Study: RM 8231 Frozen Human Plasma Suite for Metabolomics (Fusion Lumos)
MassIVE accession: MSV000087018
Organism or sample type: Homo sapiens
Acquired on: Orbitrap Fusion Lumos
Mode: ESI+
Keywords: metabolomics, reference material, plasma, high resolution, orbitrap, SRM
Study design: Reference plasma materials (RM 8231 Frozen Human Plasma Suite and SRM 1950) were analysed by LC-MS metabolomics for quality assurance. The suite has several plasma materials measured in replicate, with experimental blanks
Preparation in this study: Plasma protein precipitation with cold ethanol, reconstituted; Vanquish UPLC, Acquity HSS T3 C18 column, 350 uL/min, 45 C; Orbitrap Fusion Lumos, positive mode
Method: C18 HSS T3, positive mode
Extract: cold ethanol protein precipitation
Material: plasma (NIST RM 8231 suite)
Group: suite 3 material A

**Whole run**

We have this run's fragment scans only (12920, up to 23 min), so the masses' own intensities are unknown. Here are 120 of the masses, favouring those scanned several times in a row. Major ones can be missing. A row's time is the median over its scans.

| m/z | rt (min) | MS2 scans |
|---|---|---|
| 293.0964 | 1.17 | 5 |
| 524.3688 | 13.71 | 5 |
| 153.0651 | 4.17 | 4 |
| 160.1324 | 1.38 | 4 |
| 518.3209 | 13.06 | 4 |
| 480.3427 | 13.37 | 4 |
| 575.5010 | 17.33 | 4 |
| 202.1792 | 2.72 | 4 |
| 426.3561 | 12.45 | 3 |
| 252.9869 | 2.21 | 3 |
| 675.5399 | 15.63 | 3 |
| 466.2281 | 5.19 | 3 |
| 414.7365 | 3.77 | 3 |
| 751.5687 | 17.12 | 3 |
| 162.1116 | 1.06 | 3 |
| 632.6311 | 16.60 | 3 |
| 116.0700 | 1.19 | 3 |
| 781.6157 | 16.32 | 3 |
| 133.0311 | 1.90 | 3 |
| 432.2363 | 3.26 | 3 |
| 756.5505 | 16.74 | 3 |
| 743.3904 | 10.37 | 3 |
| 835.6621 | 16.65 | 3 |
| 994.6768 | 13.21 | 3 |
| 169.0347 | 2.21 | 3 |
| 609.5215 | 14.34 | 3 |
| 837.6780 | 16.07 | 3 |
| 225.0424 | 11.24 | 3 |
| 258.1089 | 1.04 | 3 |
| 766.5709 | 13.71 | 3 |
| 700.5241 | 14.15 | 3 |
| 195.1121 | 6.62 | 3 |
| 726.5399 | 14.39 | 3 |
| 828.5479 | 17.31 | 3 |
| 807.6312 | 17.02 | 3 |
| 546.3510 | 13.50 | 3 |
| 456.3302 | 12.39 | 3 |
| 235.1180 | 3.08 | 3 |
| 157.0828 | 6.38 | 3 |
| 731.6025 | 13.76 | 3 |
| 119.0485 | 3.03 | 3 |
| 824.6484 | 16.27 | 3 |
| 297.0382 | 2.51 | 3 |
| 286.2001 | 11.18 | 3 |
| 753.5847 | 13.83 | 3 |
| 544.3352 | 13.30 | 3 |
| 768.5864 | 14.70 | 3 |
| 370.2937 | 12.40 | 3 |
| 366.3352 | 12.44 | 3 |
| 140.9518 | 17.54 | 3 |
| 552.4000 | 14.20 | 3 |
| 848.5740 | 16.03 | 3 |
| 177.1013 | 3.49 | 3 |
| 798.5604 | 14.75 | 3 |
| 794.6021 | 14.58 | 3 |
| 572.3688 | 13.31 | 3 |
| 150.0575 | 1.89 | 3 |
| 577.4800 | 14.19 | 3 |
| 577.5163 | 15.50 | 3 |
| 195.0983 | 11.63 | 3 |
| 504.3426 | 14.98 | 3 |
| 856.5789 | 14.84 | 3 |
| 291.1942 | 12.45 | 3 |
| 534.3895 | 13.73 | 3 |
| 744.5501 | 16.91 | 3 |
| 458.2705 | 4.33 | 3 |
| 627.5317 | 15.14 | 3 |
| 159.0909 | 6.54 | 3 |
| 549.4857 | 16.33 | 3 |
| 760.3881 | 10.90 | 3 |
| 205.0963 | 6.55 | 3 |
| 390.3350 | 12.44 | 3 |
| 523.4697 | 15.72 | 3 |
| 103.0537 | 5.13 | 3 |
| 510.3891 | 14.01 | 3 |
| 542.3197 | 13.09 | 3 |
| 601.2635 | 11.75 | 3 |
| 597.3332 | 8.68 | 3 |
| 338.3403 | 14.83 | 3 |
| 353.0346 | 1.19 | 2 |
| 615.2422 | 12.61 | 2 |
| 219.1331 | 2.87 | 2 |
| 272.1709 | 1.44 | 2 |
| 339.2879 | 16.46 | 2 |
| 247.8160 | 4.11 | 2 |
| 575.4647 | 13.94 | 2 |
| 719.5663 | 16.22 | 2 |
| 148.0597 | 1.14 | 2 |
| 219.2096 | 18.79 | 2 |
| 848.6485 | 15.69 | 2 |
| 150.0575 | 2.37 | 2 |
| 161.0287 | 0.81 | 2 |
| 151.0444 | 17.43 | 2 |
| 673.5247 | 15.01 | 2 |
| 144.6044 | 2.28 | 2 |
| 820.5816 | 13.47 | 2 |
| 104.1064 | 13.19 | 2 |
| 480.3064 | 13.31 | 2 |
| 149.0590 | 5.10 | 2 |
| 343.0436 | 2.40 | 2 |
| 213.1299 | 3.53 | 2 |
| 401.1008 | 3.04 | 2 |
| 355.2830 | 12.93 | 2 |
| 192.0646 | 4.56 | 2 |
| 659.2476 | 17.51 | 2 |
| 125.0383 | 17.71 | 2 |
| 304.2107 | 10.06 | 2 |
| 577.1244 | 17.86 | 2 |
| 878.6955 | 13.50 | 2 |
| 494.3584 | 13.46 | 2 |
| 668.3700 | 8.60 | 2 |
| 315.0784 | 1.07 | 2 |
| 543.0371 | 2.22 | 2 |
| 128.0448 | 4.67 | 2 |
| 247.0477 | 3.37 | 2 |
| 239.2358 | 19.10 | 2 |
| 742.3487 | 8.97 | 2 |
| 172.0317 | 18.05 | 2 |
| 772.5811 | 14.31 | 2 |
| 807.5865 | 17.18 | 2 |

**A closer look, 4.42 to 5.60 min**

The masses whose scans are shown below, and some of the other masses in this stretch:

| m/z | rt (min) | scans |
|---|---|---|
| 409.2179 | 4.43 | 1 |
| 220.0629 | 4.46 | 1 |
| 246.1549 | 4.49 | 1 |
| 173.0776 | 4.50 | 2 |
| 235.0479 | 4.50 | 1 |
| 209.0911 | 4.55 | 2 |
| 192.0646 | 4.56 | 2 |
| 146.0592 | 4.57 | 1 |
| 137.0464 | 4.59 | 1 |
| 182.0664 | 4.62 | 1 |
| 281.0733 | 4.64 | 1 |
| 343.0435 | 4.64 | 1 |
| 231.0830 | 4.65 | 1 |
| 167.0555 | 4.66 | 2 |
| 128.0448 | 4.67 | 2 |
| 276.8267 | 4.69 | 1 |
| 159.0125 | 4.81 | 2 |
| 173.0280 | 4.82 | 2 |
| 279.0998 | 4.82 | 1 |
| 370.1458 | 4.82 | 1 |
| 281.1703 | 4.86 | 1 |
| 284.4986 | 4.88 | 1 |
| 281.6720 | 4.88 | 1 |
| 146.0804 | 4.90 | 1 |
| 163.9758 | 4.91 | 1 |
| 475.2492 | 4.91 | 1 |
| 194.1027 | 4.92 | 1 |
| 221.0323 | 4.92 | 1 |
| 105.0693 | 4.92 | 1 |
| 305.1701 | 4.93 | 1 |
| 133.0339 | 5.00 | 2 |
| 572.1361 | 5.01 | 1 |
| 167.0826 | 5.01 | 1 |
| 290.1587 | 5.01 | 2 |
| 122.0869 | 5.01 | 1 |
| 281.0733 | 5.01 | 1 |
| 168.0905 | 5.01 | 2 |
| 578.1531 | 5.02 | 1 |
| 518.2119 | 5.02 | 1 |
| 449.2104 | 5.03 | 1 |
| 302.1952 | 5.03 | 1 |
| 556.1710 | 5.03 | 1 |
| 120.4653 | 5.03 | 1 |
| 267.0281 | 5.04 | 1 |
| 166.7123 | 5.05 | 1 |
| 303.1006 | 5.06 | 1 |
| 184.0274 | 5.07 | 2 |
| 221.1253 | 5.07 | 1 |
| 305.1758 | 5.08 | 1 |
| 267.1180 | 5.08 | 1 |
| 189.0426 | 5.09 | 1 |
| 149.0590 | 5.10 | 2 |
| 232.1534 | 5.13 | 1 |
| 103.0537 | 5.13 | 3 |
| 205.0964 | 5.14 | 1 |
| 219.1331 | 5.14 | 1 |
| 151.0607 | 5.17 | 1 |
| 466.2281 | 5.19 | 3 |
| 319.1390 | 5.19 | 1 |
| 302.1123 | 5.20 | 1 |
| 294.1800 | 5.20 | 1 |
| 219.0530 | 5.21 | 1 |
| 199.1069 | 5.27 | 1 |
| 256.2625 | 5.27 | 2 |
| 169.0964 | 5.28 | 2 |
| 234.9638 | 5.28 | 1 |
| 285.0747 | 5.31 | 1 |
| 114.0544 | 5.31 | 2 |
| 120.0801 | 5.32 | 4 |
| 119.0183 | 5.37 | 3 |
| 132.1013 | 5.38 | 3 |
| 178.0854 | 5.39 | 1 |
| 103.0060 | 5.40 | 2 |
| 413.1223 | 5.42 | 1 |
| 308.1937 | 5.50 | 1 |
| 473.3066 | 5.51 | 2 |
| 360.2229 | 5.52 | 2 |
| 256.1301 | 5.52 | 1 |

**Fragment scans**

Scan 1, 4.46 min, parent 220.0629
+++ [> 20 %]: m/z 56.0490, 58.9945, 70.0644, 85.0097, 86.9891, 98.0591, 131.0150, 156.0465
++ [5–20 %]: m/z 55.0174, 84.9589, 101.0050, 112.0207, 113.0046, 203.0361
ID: Likely formula C8H13NO4S ([M+H]+, ion C8H14NO4S+). Confidence 0.90. Likely class: Carboxylic acids and derivatives.
Possible structures for C8H13NO4S [M+H]+ (probability):
  O=C(O)CCCC1NC(C(=O)O)CS1 (in silico) 0.13
  none of these 0.87
Fragment ions:
  m/z 55.0174 C3H3O+ loss of C5H11NO3S
  m/z 56.0490 C3H6N+ loss of C5H8O4S
  m/z 58.9945 C2H3S+ loss of C6H11NO4
  m/z 70.0644 C4H8N+ loss of C4H6O4S
  m/z 85.0097 C4H5S+ loss of C4H9NO4
  m/z 86.9891 C3H3OS+ loss of C5H11NO3
  m/z 98.0591 C5H8NO+ loss of C3H6O3S
  m/z 101.0050 C4H5OS+ loss of C4H9NO3
  m/z 112.0207 C5H6NS+ loss of C3H8O4
  m/z 113.0046 C5H5OS+ loss of C3H9NO3
  m/z 131.0150 C5H7O2S+ loss of C3H7NO2
  m/z 156.0465 C7H10NOS+ loss of CH2O2 + H2O
  m/z 203.0361 C8H11O4S+ loss of NH3

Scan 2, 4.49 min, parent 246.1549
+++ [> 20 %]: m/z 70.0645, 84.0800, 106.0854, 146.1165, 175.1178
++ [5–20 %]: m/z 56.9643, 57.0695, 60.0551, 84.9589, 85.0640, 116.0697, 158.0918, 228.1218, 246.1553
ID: Likely formula C9H19N5O3 ([M+H]+, ion C9H20N5O3+). Confidence 0.95.
Possible structures for C9H19N5O3 [M+H]+ (probability):
  alanylarginine, CC(N)C(=O)NC(CCCN=C(N)N)C(=O)O 0.10
  Arginylalanine, CC(NC(=O)C(N)CCCNC(=N)N)C(=O)O 0.03
  none of these 0.87
Fragment ions:
  m/z 57.0695 C4H9+ loss of C5H11N5O3
  m/z 70.0645 C4H8N+ loss of C5H12N4O3
  m/z 84.0800 C5H10N+ loss of C4H10N4O3
  m/z 85.0640 C5H9O+ loss of C4H11N5O2
  m/z 106.0854 C4H12NO2+ loss of C5H8N4O
  m/z 116.0697 C5H10NO2+ loss of C4H10N4O
  m/z 146.1165 C7H16NO2+ loss of C2H4N4O
  m/z 158.0918 C6H12N3O2+ loss of C3H8N2O
  m/z 175.1178 C6H15N4O2+ loss of C3H5NO
  m/z 246.1553 C9H20N5O3+ (precursor)

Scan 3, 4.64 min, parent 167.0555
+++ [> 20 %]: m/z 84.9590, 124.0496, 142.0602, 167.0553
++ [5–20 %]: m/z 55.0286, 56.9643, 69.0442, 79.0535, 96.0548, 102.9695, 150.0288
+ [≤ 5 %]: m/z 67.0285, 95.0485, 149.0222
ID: Likely formula C6H6N4O2 ([M+H]+, ion C6H7N4O2+). Confidence 1.00. Likely class: Imidazopyrimidines.
Possible structures for C6H6N4O2 [M+H]+ (probability):
  7-methylxanthine, Cn1cnc2nc(O)nc(O)c21 0.26
  8-Methylxanthine, Cc1nc2[nH]c(=O)[nH]c(=O)c2[nH]1 0.09
  9-Methylxanthine, Cn1cnc2c(=O)[nH]c(=O)[nH]c21 0.05
  5-amino-3-methylimidazo[4,5-d][1,3]oxazin-7-one, Cn1cnc2c(=O)oc(N)nc21 0.03
  none of these 0.57
Fragment ions:
  m/z 55.0286 C2H3N2+ loss of C4H4N2O2
  m/z 69.0442 C3H5N2+ loss of C3H2N2O2
  m/z 96.0548 C4H6N3+ loss of C2HNO2
  m/z 124.0496 C5H6N3O+ loss of HNCO
  m/z 150.0288 C6H4N3O2+ loss of NH3
  m/z 167.0553 C6H7N4O2+ (precursor)

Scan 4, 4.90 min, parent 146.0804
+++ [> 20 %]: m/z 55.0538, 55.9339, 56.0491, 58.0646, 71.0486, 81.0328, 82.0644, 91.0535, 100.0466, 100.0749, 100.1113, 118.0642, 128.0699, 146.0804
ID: Best ion formula, uncertain: C6H12NO3+. Confidence 0.51.
Fragment ions:
  m/z 55.0538 C4H7+ loss of C2H5NO3
  m/z 56.0491 C3H6N+ loss of C3H6O3
  m/z 58.0646 C3H8N+ loss of C3H4O3
  m/z 71.0486 C4H7O+ loss of C2H5NO2
  m/z 81.0328 C5H5O+
  m/z 82.0644 C5H8N+ loss of CH2O2 + H2O
  m/z 100.0749 C5H10NO+ loss of CH2O2
  m/z 128.0699 C6H10NO2+ loss of H2O
  m/z 146.0804 C6H12NO3+ (precursor)

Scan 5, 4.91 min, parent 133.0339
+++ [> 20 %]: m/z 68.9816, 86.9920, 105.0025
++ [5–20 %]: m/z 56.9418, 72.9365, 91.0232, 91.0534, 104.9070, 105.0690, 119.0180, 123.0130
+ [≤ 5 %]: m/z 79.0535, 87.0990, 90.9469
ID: Likely magnesium adduct ion: MgC3H9O4+. Confidence 0.97.

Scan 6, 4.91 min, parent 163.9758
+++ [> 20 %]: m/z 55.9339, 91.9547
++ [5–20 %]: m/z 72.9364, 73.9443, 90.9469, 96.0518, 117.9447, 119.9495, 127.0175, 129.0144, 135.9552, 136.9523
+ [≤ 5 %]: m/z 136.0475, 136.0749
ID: Likely inorganic or metal-containing ion. Confidence 0.80.

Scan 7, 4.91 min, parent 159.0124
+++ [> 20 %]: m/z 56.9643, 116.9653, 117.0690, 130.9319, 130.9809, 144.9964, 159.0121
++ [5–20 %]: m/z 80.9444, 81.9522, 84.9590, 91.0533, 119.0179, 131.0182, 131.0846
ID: Mass differences fit CO to 131.0182, C2H4 to 130.9809, C3H6 to 116.9653.

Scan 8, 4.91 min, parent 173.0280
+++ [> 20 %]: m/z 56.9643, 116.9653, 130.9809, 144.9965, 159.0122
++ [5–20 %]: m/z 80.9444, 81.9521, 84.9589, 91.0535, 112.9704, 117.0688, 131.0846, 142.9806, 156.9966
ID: Likely inorganic or metal-containing ion. This scan alone may not settle the call. Confidence 0.78.

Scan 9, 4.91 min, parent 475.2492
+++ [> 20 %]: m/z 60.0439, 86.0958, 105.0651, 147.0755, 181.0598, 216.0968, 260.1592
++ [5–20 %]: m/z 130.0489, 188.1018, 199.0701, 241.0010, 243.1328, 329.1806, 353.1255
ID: Likely formula C19H34N6O8 ([M+H]+, ion C19H35N6O8+). Confidence 0.99. Likely class: Polypeptides.
Possible structures for C19H34N6O8 [M+H]+ (probability):
  CC(C)CC(NC(=O)C(CCC(N)=O)NC(=O)C(N)CO)C(=O)NC(CCC(N)=O)C(=O)O (in silico) 0.15
  CCC(C)C(NC(=O)C(CCC(N)=O)NC(=O)C(N)CO)C(=O)NC(CCC(N)=O)C(=O)O (in silico) 0.06
  none of these 0.79
Fragment ions:
  m/z 60.0439 C2H6NO+
  m/z 86.0958 C5H12N+
  m/z 105.0651 C3H9N2O2+
  m/z 130.0489 C5H8NO3+
  m/z 147.0755 C5H11N2O3+
  m/z 181.0598 C8H9N2O3+
  m/z 188.1018 C7H14N3O3+
  m/z 216.0968 C8H14N3O4+
  m/z 260.1592 C11H22N3O4+

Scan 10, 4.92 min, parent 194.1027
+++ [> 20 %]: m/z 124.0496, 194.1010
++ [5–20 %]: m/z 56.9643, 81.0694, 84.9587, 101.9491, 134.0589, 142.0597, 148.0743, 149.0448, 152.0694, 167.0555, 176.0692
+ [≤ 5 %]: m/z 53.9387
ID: Likely formula C8H11N5O ([M+H]+, ion C8H12N5O+).

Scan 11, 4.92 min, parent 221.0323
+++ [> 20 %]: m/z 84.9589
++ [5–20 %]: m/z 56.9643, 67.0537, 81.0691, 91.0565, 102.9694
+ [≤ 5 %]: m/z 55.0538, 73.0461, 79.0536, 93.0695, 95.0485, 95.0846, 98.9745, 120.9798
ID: Likely calcium adduct ion: CaC6H13O6+. Confidence 0.55.

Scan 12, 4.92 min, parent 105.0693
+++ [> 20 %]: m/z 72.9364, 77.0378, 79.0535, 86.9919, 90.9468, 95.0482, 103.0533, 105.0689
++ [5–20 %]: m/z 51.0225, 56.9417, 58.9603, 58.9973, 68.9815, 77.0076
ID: Best ion formula, uncertain: C8H9+. Much of the strong signal is not assigned to this ion.

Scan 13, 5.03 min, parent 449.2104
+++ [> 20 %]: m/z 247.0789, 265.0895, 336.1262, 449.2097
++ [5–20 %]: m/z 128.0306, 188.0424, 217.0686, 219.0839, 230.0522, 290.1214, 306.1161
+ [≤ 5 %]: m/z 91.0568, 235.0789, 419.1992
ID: Likely formula C18H30N6O6 ([M+Na]+, ion C18H30N6NaO6+). Confidence 0.91. Likely class: Polypeptides. Another ion of the same compound would help confirm this.
Fragment ions:
  m/z 128.0306 C3H7NNaO3+
  m/z 230.0522 C9H9N3NaO3+
  m/z 235.0789 C8H12N4NaO3+
  m/z 247.0789 C9H12N4NaO3+
  m/z 265.0895 C9H14N4NaO4+ loss of C9H16N2O2
  m/z 306.1161 C13H19N2NaO5+•
  m/z 336.1262 C12H19N5NaO5+ loss of C6H11NO
  m/z 419.1992 C17H28N6NaO5+ loss of CH2O
  m/z 449.2097 C18H30N6NaO6+ (precursor)

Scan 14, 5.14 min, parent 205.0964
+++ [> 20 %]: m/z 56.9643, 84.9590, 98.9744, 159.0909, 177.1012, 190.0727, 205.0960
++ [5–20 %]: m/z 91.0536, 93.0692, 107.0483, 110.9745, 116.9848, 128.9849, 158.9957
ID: Likely formula C11H12N2O2 ([M+H]+, ion C11H13N2O2+). Confidence 0.93.
Fragment ions:
  m/z 91.0536 C7H7+ loss of C4H6N2O2
  m/z 93.0692 C7H9+ loss of C4H4N2O2
  m/z 107.0483 C7H7O+ loss of C4H6N2O
  m/z 159.0909 C10H11N2+ loss of CH2O2
  m/z 177.1012 C10H13N2O+ loss of CO
  m/z 190.0727 C10H10N2O2+•
  m/z 205.0960 C11H13N2O2+ (precursor)

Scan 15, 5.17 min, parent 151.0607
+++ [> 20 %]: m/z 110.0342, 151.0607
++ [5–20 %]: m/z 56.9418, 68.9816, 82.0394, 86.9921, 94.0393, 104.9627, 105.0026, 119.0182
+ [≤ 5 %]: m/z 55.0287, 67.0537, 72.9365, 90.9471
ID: The ion is C6H7N4O+. Confidence 1.00.
Fragment ions:
  m/z 55.0287 C2H3N2+ loss of C4H4N2O
  m/z 82.0394 C3H4N3+ loss of C3H3NO
  m/z 94.0393 C4H4N3+ loss of C2H3NO
  m/z 110.0342 C4H4N3O+ loss of C2H3N
  m/z 151.0607 C6H7N4O+ (precursor)

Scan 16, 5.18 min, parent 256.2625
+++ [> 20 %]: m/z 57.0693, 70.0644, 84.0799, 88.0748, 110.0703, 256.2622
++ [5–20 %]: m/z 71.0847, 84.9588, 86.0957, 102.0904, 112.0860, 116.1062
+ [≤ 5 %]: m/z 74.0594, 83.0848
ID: Likely formula C16H33NO ([M+H]+, ion C16H34NO+). Confidence 0.97.
Fragment ions:
  m/z 57.0693 C4H9+ loss of C12H25NO
  m/z 70.0644 C4H8N+ loss of C12H26O
  m/z 71.0847 C5H11+ loss of C11H23NO
  m/z 74.0594 C3H8NO+ loss of C13H26
  m/z 83.0848 C6H11+ loss of C10H23NO
  m/z 84.0799 C5H10N+ loss of C11H24O
  m/z 86.0957 C5H12N+ loss of C11H22O
  m/z 88.0748 C4H10NO+ loss of C12H24
  m/z 102.0904 C5H12NO+ loss of C11H22
  m/z 116.1062 C6H14NO+ loss of C10H20
  m/z 256.2622 C16H34NO+ (precursor)

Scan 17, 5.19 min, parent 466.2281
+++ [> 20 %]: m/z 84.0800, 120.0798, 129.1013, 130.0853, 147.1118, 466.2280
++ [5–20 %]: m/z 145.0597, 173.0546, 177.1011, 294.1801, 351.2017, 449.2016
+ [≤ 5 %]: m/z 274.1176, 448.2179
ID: Likely formula C21H31N5O7 ([M+H]+, ion C21H32N5O7+). Confidence 1.00.
Possible structures for C21H31N5O7 [M+H]+ (probability):
  NCCCCC(NC(=O)C(Cc1ccccc1)NC(=O)CNC(=O)C(N)CC(=O)O)C(=O)O (in silico) 0.22
  none of these 0.78
Fragment ions:
  m/z 84.0800 C5H10N+
  m/z 120.0798 C8H10N+
  m/z 129.1013 C6H13N2O+
  m/z 130.0853 C6H12NO2+
  m/z 145.0597 C5H9N2O3+
  m/z 147.1118 C6H15N2O2+
  m/z 173.0546 C6H9N2O4+
  m/z 177.1011 C10H13N2O+
  m/z 294.1801 C17H26O4+•
  m/z 466.2280 C21H32N5O7+ (precursor)

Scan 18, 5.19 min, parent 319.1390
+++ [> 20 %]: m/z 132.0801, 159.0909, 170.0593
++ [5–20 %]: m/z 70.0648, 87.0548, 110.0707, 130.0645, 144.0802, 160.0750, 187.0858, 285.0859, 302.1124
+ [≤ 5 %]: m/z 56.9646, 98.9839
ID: [M+H]+ of C15H18N4O4; probably Trp-Asn, NC(=O)CC(NC(=O)C(N)Cc1c[nH]c2ccccc12)C(=O)O or a near isomer. Confidence 0.78. Likely class: Carboxylic acids and derivatives.
Fragment ions:
  m/z 70.0648 C4H8N+
  m/z 87.0548 C3H7N2O+
  m/z 110.0707 C5H8N3+
  m/z 130.0645 C9H8N+ loss of C6H11N3O4
  m/z 132.0801 C9H10N+ loss of C6H9N3O4
  m/z 144.0802 C10H10N+ loss of C5H9N3O4
  m/z 159.0909 C10H11N2+ loss of C5H8N2O4
  m/z 160.0750 C10H10NO+ loss of C5H9N3O3
  m/z 170.0593 C11H8NO+ loss of C4H11N3O3
  m/z 187.0858 C11H11N2O+ loss of C4H8N2O3

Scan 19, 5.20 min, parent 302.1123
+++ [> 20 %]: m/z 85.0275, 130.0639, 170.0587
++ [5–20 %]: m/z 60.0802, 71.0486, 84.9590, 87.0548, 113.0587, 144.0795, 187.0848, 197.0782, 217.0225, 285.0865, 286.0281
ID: Elutes with scan 18, and the two masses fit one molecule, C15H18N4O4, as [M+H]+ there and [M+H-NH3]+ here. So this ion is probably C15H16N3O4+.
Fragment ions:
  m/z 60.0802 C3H10N+
  m/z 71.0486 C4H7O+
  m/z 85.0275 C4H5O2+
  m/z 87.0548 C3H7N2O+
  m/z 113.0587 C6H9O2+ loss of C9H7N3O2
  m/z 130.0639 C9H8N+ loss of C6H8N2O4
  m/z 144.0795 C10H10N+ loss of C5H6N2O4
  m/z 170.0587 C11H8NO+ loss of C4H8N2O3
  m/z 187.0848 C11H11N2O+ loss of C4H5NO3

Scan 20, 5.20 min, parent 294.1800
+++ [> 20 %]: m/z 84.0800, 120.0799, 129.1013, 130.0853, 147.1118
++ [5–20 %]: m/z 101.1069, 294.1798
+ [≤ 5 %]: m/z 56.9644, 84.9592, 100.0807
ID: The ion is C15H24N3O3+. Confidence 1.00. Likely class: Carboxylic acids and derivatives.
Fragment ions:
  m/z 84.0800 C5H10N+
  m/z 101.1069 C5H13N2+ loss of C10H11NO3
  m/z 120.0799 C8H10N+ loss of C7H14N2O3
  m/z 129.1013 C6H13N2O+ loss of C9H11NO2
  m/z 130.0853 C6H12NO2+ loss of C9H12N2O
  m/z 147.1118 C6H15N2O2+ loss of C9H9NO
  m/z 294.1798 C15H24N3O3+ (precursor)

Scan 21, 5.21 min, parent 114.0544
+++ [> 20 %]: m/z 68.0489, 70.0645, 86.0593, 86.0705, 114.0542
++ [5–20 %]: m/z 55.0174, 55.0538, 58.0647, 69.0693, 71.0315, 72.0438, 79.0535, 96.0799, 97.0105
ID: The ion is C5H8NO2+. Possibly formed in the source. Confidence 1.00.
Fragment ions:
  m/z 55.0174 C3H3O+ loss of C2H5NO
  m/z 55.0538 C4H7+ loss of CHNO2
  m/z 58.0647 C3H8N+ loss of C2O2
  m/z 68.0489 C4H6N+ loss of CH2O2
  m/z 70.0645 C4H8N+ loss of CO2
  m/z 72.0438 C3H6NO+ loss of C2H2O
  m/z 86.0593 C4H8NO+ loss of CO
  m/z 114.0542 C5H8NO2+ (precursor)

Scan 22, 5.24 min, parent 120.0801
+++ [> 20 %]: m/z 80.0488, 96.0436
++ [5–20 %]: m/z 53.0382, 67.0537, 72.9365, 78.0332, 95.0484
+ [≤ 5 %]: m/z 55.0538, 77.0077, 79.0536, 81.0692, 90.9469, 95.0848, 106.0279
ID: The ion is C8H10N+. Confidence 0.98.
Fragment ions:
  m/z 53.0382 C4H5+ loss of C4H5N
  m/z 67.0537 C5H7+ loss of C3H3N
  m/z 78.0332 C5H4N+ loss of C3H6
  m/z 80.0488 C5H6N+ loss of C3H4
  m/z 81.0692 C6H9+ loss of C2HN

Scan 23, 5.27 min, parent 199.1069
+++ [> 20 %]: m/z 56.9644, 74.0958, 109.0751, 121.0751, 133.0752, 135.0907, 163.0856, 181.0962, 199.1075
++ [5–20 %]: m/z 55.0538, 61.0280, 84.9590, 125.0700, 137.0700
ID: Likely formula C9H14N2O3 ([M+H]+, ion C9H15N2O3+). Confidence 0.86.
Possible structures for C9H14N2O3 [M+H]+ (probability):
  2-Methyl-3-(2',3',4'-trihydroxybutyl)pyrazine, Cc1nccnc1CC(O)C(O)CO 0.27
  4-(6-methylpyrazin-2-yl)butane-1,2,3-triol, Cc1cncc(CC(O)C(O)CO)n1 0.12
  none of these 0.61
Fragment ions:
  m/z 55.0538 C4H7+ loss of C5H8N2O3
  m/z 61.0280 C2H5O2+ loss of C7H10N2O
  m/z 74.0958 C4H12N+ loss of C5H3NO3
  m/z 109.0751 C6H9N2+ loss of C3H6O3
  m/z 121.0751 C7H9N2+ loss of C2H6O3
  m/z 125.0700 C6H9N2O+ loss of C3H6O2
  m/z 133.0752 C8H9N2+
  m/z 135.0907 C8H11N2+ loss of CH2O2 + H2O
  m/z 137.0700 C7H9N2O+ loss of C2H6O2
  m/z 163.0856 C9H11N2O+ loss of 2 H2O
  m/z 181.0962 C9H13N2O2+ loss of H2O
  m/z 199.1075 C9H15N2O3+ (precursor)

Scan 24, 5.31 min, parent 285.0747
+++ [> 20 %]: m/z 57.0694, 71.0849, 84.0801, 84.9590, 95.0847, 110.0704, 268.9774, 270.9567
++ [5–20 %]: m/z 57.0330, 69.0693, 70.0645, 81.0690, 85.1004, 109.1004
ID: Low-mass fragments fit 110.0704 C5H8N3+, 85.1004 C6H13+, 84.0801 C5H10N+, 81.0690 C6H9+, 71.0849 C5H11+, 70.0645 C4H8N+, 69.0693 C5H9+, 57.0694 C4H9+, 57.0330 C3H5O+. Possible markers: 110.0704 (histidine immonium), 84.0801 (lysine or pipecolate immonium), 70.0645 (proline immonium).

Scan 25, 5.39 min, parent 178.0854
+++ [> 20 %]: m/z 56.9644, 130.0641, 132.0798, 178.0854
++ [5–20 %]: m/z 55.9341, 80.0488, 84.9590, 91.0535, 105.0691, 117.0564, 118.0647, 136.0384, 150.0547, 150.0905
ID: The ion is C10H12NO2+. Confidence 1.00.
Fragment ions:
  m/z 80.0488 C5H6N+ loss of C5H6O2
  m/z 91.0535 C7H7+ loss of C3H5NO2
  m/z 105.0691 C8H9+ loss of C2H3NO2
  m/z 117.0564 C8H7N+•
  m/z 118.0647 C8H8N+ loss of C2H4O2
  m/z 130.0641 C9H8N+ loss of CH4O2
  m/z 132.0798 C9H10N+ loss of CH2O2
  m/z 136.0384 C7H6NO2+ loss of C3H6
  m/z 150.0547 C8H8NO2+ loss of C2H4
  m/z 150.0905 C9H12NO+ loss of CO
  m/z 178.0854 C10H12NO2+ (precursor)

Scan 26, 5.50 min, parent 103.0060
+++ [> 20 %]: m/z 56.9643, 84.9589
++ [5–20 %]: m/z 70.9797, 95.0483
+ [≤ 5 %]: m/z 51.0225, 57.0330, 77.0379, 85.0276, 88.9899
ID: Likely inorganic or metal-containing ion. Confidence 0.80.

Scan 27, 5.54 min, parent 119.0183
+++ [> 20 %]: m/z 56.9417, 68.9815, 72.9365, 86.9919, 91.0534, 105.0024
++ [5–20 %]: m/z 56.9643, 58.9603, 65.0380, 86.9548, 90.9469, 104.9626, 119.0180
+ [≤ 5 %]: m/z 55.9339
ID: Likely magnesium adduct ion: MgC2H7O4+. Confidence 0.87.

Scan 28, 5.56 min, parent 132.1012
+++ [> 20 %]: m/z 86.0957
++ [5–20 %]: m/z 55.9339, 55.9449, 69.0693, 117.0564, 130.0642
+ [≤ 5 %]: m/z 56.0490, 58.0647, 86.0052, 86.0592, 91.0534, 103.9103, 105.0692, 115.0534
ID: Tentatively Isoleucine, CCC(C)C(N)C(=O)O or a related isomer (C6H13NO2, [M+H]+). Confidence 0.53. Likely class: Carboxylic acids and derivatives.
Fragment ions:
  m/z 69.0693 C5H9+ loss of CH5NO2
  m/z 86.0957 C5H12N+ loss of CH2O2

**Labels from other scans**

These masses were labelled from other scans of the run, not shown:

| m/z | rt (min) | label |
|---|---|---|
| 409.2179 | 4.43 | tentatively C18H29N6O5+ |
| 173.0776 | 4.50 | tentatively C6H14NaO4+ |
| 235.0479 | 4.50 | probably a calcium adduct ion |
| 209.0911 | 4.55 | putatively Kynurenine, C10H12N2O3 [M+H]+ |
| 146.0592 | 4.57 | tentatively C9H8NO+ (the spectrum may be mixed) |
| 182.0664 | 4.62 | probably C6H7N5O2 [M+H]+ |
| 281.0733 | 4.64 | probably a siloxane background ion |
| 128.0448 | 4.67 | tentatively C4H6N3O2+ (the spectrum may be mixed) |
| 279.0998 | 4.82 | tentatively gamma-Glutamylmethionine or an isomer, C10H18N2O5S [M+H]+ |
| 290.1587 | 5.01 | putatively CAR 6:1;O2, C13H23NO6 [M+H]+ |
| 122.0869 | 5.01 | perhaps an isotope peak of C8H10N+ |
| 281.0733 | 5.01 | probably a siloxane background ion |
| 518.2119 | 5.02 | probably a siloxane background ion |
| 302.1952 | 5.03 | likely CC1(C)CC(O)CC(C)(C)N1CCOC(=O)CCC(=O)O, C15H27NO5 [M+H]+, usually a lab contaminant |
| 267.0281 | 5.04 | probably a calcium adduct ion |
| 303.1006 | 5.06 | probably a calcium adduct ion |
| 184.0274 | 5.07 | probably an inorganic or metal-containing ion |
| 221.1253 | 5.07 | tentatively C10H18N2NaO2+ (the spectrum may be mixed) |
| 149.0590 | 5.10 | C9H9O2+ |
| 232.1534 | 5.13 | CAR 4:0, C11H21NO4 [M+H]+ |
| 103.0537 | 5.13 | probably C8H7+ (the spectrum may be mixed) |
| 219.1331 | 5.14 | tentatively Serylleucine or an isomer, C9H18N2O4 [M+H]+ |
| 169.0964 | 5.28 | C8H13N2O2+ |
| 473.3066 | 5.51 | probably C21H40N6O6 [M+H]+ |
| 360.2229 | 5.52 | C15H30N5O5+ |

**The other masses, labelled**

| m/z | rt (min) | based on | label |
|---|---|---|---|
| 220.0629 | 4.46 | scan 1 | probably C8H13NO4S [M+H]+ |
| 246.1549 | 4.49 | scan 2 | probably C9H19N5O3 [M+H]+ |
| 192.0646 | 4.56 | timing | probably [M+H-NH3]+ of the molecule that gives 209.0911 (putatively Kynurenine) |
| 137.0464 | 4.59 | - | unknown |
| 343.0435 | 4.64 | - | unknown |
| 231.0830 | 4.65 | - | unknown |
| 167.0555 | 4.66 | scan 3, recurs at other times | probably C6H6N4O2 [M+H]+ (perhaps background, or a peak's tail) |
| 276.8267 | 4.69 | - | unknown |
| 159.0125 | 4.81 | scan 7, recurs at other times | unknown (perhaps background, or a peak's tail) |
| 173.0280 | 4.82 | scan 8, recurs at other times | probably an inorganic or metal-containing ion (perhaps background, or a peak's tail) |
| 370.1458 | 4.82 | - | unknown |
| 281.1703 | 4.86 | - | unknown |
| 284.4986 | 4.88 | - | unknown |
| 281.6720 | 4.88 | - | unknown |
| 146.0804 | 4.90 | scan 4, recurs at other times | tentatively C6H12NO3+ (perhaps background, or a peak's tail) |
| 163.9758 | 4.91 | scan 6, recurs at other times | probably an inorganic or metal-containing ion (perhaps background, or a peak's tail) |
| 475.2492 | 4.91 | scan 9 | probably C19H34N6O8 [M+H]+ |
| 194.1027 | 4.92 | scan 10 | probably C8H11N5O [M+H]+ |
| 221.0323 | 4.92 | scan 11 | probably a calcium adduct ion |
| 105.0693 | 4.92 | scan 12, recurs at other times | tentatively C8H9+ (the spectrum may be mixed) (perhaps background, or a peak's tail) |
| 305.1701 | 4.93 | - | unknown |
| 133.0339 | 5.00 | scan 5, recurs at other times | probably a magnesium adduct ion (perhaps background, or a peak's tail) |
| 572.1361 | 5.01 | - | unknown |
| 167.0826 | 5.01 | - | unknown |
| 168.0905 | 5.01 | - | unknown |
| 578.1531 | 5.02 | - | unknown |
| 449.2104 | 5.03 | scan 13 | probably C18H30N6O6 [M+Na]+ |
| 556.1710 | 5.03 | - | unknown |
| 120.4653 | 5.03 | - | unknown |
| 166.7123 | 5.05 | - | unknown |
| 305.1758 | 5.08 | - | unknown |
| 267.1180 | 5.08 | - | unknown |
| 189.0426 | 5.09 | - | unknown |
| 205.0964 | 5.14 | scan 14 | probably C11H12N2O2 [M+H]+ |
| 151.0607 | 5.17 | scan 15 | C6H7N4O+ |
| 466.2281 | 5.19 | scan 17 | probably C21H31N5O7 [M+H]+ |
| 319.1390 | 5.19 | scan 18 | likely Trp-Asn or an isomer, C15H18N4O4 [M+H]+ |
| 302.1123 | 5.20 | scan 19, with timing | probably [M+H-NH3]+ of the molecule that gives 319.1390 (likely Trp-Asn or an isomer) |
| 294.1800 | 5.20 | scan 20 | C15H24N3O3+ |
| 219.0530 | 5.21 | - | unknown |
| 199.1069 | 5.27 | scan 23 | probably C9H14N2O3 [M+H]+ |
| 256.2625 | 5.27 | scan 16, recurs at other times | probably C16H33NO [M+H]+ (perhaps background, or a peak's tail) |
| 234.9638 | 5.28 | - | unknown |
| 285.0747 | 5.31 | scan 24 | unknown |
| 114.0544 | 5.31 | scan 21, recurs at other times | C5H8NO2+ (perhaps background, or a peak's tail) |
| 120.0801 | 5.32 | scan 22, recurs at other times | C8H10N+ (perhaps background, or a peak's tail) |
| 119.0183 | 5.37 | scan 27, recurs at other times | probably a magnesium adduct ion (perhaps background, or a peak's tail) |
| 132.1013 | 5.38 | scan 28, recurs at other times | tentatively Isoleucine or an isomer, C6H13NO2 [M+H]+ (perhaps background, or a peak's tail) |
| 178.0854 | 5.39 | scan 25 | C10H12NO2+ |
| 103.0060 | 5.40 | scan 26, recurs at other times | probably an inorganic or metal-containing ion (perhaps background, or a peak's tail) |
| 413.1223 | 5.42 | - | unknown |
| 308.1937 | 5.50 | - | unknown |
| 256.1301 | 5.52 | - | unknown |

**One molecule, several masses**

- At 4.55 min, 2 masses probably come from one molecule, putatively Kynurenine (C10H12N2O3): 209.0911 [M+H]+ and 192.0646 [M+H-NH3]+.
- At 5.19 min, 2 masses probably come from one molecule, likely Trp-Asn or an isomer (C15H18N4O4): 319.1390 [M+H]+ and 302.1123 [M+H-NH3]+.